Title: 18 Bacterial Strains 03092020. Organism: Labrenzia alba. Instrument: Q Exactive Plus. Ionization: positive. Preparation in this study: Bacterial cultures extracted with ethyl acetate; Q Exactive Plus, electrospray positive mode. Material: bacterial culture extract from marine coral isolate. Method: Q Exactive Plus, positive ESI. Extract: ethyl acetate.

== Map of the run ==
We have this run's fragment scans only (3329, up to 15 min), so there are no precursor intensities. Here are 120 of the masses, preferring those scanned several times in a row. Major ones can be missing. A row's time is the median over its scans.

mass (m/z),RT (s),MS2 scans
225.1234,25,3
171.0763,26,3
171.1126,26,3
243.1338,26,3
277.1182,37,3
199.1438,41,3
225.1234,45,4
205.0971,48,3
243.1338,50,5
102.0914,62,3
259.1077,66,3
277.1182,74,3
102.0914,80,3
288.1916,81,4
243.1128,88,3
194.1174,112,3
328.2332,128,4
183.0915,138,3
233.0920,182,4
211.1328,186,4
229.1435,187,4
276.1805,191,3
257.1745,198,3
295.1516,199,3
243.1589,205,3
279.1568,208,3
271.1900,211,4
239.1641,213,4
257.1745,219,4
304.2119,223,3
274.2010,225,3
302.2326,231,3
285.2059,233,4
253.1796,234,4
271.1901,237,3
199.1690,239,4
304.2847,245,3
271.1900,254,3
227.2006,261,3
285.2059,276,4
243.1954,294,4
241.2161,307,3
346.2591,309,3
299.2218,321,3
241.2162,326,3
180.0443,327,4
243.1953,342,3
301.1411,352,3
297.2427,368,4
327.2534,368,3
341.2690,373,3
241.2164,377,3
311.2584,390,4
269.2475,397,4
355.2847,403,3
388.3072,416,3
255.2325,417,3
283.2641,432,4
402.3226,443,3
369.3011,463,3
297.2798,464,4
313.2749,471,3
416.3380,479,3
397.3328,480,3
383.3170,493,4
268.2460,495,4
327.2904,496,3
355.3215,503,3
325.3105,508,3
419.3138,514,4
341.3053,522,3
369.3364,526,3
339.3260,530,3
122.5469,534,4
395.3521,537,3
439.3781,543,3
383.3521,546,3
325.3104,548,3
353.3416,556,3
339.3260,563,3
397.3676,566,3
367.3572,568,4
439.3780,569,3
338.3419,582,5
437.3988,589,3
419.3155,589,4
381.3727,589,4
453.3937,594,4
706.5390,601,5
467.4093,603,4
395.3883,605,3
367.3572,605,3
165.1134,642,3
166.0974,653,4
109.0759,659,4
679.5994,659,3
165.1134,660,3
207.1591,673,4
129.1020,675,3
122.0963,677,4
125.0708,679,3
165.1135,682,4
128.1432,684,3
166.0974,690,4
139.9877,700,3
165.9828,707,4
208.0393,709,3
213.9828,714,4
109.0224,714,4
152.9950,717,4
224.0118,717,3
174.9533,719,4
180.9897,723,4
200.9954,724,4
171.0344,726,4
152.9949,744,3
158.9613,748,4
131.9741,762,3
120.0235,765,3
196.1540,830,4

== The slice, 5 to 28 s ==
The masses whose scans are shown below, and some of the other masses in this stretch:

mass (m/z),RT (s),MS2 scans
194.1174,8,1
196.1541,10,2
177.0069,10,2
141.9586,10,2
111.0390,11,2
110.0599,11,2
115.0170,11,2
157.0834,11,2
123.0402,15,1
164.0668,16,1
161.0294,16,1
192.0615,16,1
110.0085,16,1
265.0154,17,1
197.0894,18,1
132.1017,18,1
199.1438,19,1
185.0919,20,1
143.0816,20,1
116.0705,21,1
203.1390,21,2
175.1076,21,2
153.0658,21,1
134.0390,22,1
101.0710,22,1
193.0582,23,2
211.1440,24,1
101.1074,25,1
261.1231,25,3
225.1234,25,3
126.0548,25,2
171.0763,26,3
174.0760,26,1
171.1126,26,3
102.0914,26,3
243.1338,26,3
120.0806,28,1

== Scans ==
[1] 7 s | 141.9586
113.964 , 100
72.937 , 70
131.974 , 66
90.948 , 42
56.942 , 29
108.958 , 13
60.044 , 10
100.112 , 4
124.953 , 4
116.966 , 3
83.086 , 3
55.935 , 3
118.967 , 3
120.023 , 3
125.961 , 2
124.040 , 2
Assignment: Likely inorganic or metal-containing ion. Confidence 0.80.

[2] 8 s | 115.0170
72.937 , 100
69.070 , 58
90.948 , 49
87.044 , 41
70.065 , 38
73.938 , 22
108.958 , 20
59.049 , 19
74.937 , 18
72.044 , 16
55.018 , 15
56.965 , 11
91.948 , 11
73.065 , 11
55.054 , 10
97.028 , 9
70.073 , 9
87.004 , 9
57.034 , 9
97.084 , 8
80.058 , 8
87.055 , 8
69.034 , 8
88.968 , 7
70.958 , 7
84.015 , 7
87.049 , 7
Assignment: Unassigned.

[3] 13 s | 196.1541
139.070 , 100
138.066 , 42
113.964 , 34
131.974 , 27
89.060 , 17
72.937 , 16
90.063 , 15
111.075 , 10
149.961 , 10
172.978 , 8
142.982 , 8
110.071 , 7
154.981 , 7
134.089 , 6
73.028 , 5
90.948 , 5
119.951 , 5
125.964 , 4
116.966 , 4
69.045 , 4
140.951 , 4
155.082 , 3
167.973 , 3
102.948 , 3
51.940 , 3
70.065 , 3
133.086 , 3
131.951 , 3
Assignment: Ion formula probably C8H22NO4+. The call may need more than this one scan.

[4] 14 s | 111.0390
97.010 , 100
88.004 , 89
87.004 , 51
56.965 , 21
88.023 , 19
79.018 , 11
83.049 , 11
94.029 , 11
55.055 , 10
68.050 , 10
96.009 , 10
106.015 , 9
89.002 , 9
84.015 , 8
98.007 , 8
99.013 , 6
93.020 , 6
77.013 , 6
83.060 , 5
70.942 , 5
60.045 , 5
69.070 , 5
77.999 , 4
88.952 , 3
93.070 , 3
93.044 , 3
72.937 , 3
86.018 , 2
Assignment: Fragments with one fitting formula: 60.045 C2H6NO+.

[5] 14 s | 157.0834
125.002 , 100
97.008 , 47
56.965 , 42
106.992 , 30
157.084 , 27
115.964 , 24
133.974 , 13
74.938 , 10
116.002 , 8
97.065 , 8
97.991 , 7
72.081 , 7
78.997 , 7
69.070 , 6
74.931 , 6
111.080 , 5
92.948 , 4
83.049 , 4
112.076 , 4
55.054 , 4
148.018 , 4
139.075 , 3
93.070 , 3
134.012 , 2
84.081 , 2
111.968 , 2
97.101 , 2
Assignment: Ion formula probably C6H14NaO3+. Some main peaks are unassigned, so the spectrum may be mixed.

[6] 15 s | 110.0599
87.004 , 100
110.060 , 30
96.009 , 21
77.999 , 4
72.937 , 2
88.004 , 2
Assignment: Ion formula probably C6H8NO+. Some main peaks are unassigned, so the spectrum may be mixed.

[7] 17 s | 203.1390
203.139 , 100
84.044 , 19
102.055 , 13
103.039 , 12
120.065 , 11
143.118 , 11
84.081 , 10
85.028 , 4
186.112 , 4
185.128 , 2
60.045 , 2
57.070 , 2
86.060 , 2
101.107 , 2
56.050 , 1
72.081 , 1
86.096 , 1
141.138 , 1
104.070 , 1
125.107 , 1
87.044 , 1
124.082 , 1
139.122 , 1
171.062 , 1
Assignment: Ion C9H19N2O3+, likely [M+H]+ of C9H18N2O3; structure open. Confidence 0.98.
Peak formulas, by exact mass: 203.139: C9H19N2O3+ (precursor); 186.112: C9H16NO3+; 185.128: C9H17N2O2+; 143.118: C7H15N2O+; 120.065: C4H10NO3+; 103.039: C4H7O3+; 102.055: C4H8NO2+; 101.107: C5H13N2+; 86.096: C5H12N+; 86.060: C4H8NO+; 85.028: C4H5O2+; 84.081: C5H10N+; 84.044: C4H6NO+; 72.081: C4H10N+; 60.045: C2H6NO+; 57.070: C4H9+; 56.050: C3H6N+

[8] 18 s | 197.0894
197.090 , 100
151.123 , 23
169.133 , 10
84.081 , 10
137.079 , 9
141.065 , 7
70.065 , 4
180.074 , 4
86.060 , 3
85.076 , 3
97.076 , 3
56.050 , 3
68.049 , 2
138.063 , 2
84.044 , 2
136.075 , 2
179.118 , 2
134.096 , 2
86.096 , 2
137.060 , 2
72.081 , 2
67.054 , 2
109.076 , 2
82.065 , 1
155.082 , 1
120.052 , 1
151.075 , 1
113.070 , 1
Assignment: The ion is C7H14N2NaO3+. This ion alone may not settle the call.

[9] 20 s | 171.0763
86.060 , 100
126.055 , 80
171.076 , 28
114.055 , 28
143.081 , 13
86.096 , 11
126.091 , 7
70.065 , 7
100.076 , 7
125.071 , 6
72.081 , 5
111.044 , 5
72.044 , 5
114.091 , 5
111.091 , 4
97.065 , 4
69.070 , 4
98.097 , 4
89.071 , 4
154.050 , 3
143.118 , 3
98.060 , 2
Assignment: The ion is C7H11N2O3+. Confidence 0.97.
Peak formulas, by exact mass: 171.076: C7H11N2O3+ (precursor); 143.081: C6H11N2O2+; 126.055: C6H8NO2+; 125.071: C6H9N2O+; 114.055: C5H8NO2+; 111.044: C6H7O2+; 100.076: C5H10NO+; 97.065: C6H9O+; 86.060: C4H8NO+; 72.081: C4H10N+; 72.044: C3H6NO+; 70.065: C4H8N+; 69.070: C5H9+

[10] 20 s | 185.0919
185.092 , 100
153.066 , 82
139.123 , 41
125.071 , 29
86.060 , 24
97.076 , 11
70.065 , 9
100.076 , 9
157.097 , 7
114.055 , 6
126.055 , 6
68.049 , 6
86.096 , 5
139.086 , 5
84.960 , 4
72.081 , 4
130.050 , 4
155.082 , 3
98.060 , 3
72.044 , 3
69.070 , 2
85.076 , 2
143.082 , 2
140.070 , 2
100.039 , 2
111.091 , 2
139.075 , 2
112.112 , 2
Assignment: The ion is C8H13N2O3+. Confidence 0.97.
Structure candidates for C8H12N2O3 [M+H]+, most likely first: S,R,R-cyclo(Ala, OHPro), CC1N=C(O)C2CC(O)CN2C1=O, p=0.11; something else, p=0.89
Peak formulas, by exact mass: 185.092: C8H13N2O3+ (precursor); 157.097: C7H13N2O2+; 153.066: C7H9N2O2+; 139.086: C7H11N2O+; 130.050: C5H8NO3+; 126.055: C6H8NO2+; 125.071: C6H9N2O+; 114.055: C5H8NO2+; 100.076: C5H10NO+; 97.076: C5H9N2+; 86.096: C5H12N+; 86.060: C4H8NO+; 72.081: C4H10N+; 70.065: C4H8N+; 68.049: C4H6N+

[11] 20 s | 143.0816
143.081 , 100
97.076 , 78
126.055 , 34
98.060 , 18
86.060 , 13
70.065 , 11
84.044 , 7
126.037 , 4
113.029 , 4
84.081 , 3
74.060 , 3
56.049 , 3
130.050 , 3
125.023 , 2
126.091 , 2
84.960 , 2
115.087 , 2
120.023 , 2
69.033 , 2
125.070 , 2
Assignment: The ion is C6H11N2O2+. Confidence 1.00.
Peak formulas, by exact mass: 143.081: C6H11N2O2+ (precursor); 126.055: C6H8NO2+; 98.060: C5H8NO+; 97.076: C5H9N2+; 86.060: C4H8NO+; 84.081: C5H10N+; 84.044: C4H6NO+; 70.065: C4H8N+

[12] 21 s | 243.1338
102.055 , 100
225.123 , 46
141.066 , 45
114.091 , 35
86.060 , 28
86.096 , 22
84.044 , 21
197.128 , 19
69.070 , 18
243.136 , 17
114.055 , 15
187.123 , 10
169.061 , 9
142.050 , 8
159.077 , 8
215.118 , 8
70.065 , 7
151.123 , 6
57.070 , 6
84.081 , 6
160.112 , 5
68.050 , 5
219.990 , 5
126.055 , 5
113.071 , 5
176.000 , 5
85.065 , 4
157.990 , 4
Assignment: Ion C11H19N2O4+, likely [M+H]+ of C11H18N2O4; structure open. Confidence 0.96. Class: Carboxylic acids and derivatives.
Structure candidates for C11H18N2O4 [M+H]+, most likely first: CC(C)CC1NC(=O)C2(O)CC(O)CN2C1=O, p=0.09; CC(C)CC1NC(=O)C2(O)C(O)CCN2C1=O (in silico), p=0.06; Matsudipeptide B, CCC(C)C1NC(=O)C2(OO)CCCN2C1=O, p=0.05; Actinozine A, CC(C)CC1NC(=O)C2(OO)CCCN2C1=O, p=0.03; something else, p=0.77
Peak formulas, by exact mass: 243.136: C11H19N2O4+ (precursor); 225.123: C11H17N2O3+; 197.128: C10H17N2O2+; 169.061: C7H9N2O3+; 159.077: C6H11N2O3+; 151.123: C9H15N2+; 142.050: C6H8NO3+; 141.066: C6H9N2O2+; 126.055: C6H8NO2+; 114.091: C6H12NO+; 114.055: C5H8NO2+; 113.071: C5H9N2O+; 102.055: C4H8NO2+; 86.096: C5H12N+; 86.060: C4H8NO+; 85.065: C5H9O+; 84.081: C5H10N+; 84.044: C4H6NO+; 70.065: C4H8N+; 69.070: C5H9+; 68.050: C4H6N+; 57.070: C4H9+

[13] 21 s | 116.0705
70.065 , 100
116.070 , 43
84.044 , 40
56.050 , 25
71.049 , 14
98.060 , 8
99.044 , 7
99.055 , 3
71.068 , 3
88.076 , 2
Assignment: The ion is C5H10NO2+. Confidence 1.00. Class: Carboxylic acids and derivatives.
Peak formulas, by exact mass: 116.070: C5H10NO2+ (precursor); 99.044: C5H7O2+; 98.060: C5H8NO+; 84.044: C4H6NO+; 71.049: C4H7O+; 70.065: C4H8N+; 56.050: C3H6N+

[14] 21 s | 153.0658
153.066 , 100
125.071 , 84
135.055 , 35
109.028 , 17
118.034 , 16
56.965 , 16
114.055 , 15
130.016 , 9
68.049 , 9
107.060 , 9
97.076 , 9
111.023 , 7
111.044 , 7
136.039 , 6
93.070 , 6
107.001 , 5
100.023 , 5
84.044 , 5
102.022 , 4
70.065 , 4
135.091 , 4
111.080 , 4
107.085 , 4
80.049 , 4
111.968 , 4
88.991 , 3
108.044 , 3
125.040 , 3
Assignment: The ion is C7H9N2O2+. Confidence 1.00.
Peak formulas, by exact mass: 153.066: C7H9N2O2+ (precursor); 136.039: C7H6NO2+; 135.055: C7H7N2O+; 125.071: C6H9N2O+; 114.055: C5H8NO2+; 111.044: C6H7O2+; 109.028: C6H5O2+; 107.060: C6H7N2+; 97.076: C5H9N2+; 84.044: C4H6NO+; 80.049: C5H6N+; 70.065: C4H8N+; 68.049: C4H6N+

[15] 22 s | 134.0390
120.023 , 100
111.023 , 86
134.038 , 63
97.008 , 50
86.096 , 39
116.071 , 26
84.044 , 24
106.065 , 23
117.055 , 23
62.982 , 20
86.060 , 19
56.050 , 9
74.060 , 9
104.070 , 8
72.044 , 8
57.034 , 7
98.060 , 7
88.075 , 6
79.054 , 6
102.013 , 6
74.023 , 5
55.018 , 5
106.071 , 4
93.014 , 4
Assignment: Fragments with one fitting formula: 74.060 C3H8NO+, 72.044 C3H6NO+, 57.034 C3H5O+, 56.050 C3H6N+.

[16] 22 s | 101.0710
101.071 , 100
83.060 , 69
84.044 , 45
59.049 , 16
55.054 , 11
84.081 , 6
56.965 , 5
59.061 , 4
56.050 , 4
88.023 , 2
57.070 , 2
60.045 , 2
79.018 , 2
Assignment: Ion C4H9N2O+, likely [M+H]+ of C4H8N2O; structure open. Confidence 0.84.
Peak formulas, by exact mass: 101.071: C4H9N2O+ (precursor); 84.044: C4H6NO+; 83.060: C4H7N2+; 59.061: C2H7N2+; 59.049: C3H7O+; 56.050: C3H6N+

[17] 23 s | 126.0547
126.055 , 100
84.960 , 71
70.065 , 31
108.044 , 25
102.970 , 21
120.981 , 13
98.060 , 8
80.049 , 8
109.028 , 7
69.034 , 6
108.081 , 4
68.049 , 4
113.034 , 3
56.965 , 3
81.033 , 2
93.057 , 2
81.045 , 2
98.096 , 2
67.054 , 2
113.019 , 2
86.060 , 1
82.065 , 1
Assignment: Ion C6H8NO2+, likely [M+H]+ of C6H7NO2; structure open.

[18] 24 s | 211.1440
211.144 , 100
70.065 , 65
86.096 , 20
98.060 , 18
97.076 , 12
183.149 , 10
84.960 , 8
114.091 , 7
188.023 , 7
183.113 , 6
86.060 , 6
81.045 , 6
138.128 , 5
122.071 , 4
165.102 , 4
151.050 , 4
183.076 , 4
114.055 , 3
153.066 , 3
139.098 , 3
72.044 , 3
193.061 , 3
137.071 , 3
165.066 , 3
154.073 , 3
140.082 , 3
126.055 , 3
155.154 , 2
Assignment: Formula C11H18N2O2, ion [M+H]+. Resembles Cyclo(proline-leucine) (CC(C)CC1NC(=O)C2CCCN2C1=O) but not peak for peak; possibly an isomer. Compound class: Organic acids and derivatives > Carboxylic acids and derivatives.
Peak formulas, by exact mass: 211.144: C11H19N2O2+ (precursor); 183.149: C10H19N2O+; 155.154: C9H19N2+; 138.128: C9H16N+; 114.091: C6H12NO+; 98.060: C5H8NO+; 86.096: C5H12N+; 72.044: C3H6NO+; 70.065: C4H8N+

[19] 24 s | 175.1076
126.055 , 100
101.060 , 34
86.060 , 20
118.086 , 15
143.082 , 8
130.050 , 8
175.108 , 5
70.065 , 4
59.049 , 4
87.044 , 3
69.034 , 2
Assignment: The ion is C7H15N2O3+. Confidence 0.99.
Peak formulas, by exact mass: 175.108: C7H15N2O3+ (precursor); 143.082: C6H11N2O2+; 130.050: C5H8NO3+; 126.055: C6H8NO2+; 118.086: C5H12NO2+; 101.060: C5H9O2+; 86.060: C4H8NO+; 70.065: C4H8N+; 59.049: C3H7O+

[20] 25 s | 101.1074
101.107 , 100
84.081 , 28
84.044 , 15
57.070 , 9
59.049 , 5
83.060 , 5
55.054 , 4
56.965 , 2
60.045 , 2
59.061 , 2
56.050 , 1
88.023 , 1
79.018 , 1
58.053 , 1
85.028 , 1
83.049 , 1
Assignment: Ion C5H13N2+, likely [M+H]+ of C5H12N2; structure open. Confidence 0.99. Class: Organonitrogen compounds.
Structure candidates for C5H12N2 [M+H]+, most likely first: 3-methylbutanimidamide, CC(C)CC(=N)N, p=0.06; pentanimidamide, CCCCC(=N)N, p=0.06; something else, p=0.88
Peak formulas, by exact mass: 101.107: C5H13N2+ (precursor); 84.081: C5H10N+; 59.061: C2H7N2+; 57.070: C4H9+; 56.050: C3H6N+; 55.054: C4H7+

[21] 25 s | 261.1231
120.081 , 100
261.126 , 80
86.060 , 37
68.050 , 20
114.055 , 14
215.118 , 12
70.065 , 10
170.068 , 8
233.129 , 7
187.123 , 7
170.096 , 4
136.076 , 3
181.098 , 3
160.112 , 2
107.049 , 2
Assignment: C14H16N2O3, [M+H]+: cyclo(Phe-4-Hyp) or an isomer (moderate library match). O=C1NC(Cc2ccccc2)C(=O)N2CC(O)CC12 The spectrum does not separate it from cyclo(-L-Phe-D-6-Hyp) (O=C1C(Cc2ccccc2)NC(=O)C2(O)CCCN12). Belongs to Carboxylic acids and derivatives.
Peak formulas, by exact mass: 261.126: C14H17N2O3+ (precursor); 215.118: C13H15N2O+; 187.123: C12H15N2+; 160.112: C11H14N+; 120.081: C8H10N+; 114.055: C5H8NO2+; 86.060: C4H8NO+; 70.065: C4H8N+; 68.050: C4H6N+

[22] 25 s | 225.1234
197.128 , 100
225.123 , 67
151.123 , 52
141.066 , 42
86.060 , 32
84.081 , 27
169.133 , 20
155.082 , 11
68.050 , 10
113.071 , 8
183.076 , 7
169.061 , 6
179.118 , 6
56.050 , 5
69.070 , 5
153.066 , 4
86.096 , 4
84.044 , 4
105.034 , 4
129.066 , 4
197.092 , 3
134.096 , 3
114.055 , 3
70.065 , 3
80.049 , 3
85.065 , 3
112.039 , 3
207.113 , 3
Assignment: Elutes with scan 12, and the two masses fit one molecule, C11H18N2O4, as [M+H]+ there and [M+H-H2O]+ here. That would make the ion C11H17N2O3+.
Peak formulas, by exact mass: 225.123: C11H17N2O3+ (precursor); 197.128: C10H17N2O2+; 183.076: C8H11N2O3+; 179.118: C10H15N2O+; 169.133: C9H17N2O+; 169.061: C7H9N2O3+; 155.082: C7H11N2O2+; 153.066: C7H9N2O2+; 151.123: C9H15N2+; 141.066: C6H9N2O2+; 113.071: C5H9N2O+; 105.034: C7H5O+; 86.096: C5H12N+; 86.060: C4H8NO+; 84.081: C5H10N+; 84.044: C4H6NO+; 69.070: C5H9+; 68.050: C4H6N+; 56.050: C3H6N+

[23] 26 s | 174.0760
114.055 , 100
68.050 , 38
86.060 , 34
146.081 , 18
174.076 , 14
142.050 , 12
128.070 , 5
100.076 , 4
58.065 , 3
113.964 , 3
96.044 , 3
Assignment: The ion is C7H12NO4+. Confidence 1.00. Class: Carboxylic acids and derivatives.
Peak formulas, by exact mass: 174.076: C7H12NO4+ (precursor); 146.081: C6H12NO3+; 142.050: C6H8NO3+; 128.070: C6H10NO2+; 114.055: C5H8NO2+; 86.060: C4H8NO+; 68.050: C4H6N+

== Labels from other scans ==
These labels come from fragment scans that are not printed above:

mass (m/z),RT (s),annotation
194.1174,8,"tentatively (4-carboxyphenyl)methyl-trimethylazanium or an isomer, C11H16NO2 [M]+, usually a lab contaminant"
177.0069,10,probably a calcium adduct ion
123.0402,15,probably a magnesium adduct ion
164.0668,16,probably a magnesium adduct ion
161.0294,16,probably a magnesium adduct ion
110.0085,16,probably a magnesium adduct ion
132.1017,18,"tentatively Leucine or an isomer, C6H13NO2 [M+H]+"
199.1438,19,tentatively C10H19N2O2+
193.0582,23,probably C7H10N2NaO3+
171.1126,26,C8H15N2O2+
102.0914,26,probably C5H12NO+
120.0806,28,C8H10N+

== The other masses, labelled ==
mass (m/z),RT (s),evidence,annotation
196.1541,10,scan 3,tentatively C8H22NO4+
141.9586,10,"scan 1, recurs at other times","probably an inorganic or metal-containing ion (perhaps background, or a peak's tail)"
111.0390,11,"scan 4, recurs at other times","unassigned (perhaps background, or a peak's tail)"
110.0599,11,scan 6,tentatively C6H8NO+ (the spectrum may be mixed)
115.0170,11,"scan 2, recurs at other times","unassigned (perhaps background, or a peak's tail)"
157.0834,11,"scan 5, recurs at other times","tentatively C6H14NaO3+ (the spectrum may be mixed) (perhaps background, or a peak's tail)"
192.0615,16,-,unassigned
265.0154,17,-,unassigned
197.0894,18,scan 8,probably C7H14N2NaO3+
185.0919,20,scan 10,C8H13N2O3+
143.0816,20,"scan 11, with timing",probably [M+NH4]+ of the molecule that gives 126.0548 (C6H7NO2)
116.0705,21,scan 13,C5H10NO2+
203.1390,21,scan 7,probably C9H18N2O3 [M+H]+
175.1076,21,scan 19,C7H15N2O3+
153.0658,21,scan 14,C7H9N2O2+
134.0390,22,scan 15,unassigned
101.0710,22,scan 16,probably C4H8N2O [M+H]+
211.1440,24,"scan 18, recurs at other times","tentatively Cyclo(proline-leucine) or an isomer, C11H18N2O2 [M+H]+ (perhaps background, or a peak's tail)"
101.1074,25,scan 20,probably C5H12N2 [M+H]+
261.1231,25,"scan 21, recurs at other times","tentatively cyclo(Phe-4-Hyp) or an isomer, C14H16N2O3 [M+H]+ (perhaps background, or a peak's tail)"
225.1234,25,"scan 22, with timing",probably [M+H-H2O]+ of the molecule that gives 243.1338 (C11H18N2O4)
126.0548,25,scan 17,probably C6H7NO2 [M+H]+
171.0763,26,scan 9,C7H11N2O3+
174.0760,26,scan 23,C7H12NO4+
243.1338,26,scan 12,probably C11H18N2O4 [M+H]+

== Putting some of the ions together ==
- At 25 s, 2 masses probably come from one molecule, C6H7NO2: 126.0548 [M+H]+ and 143.0816 [M+NH4]+.
- At 26 s, 2 masses probably come from one molecule, C11H18N2O4: 243.1338 [M+H]+ and 225.1234 [M+H-H2O]+.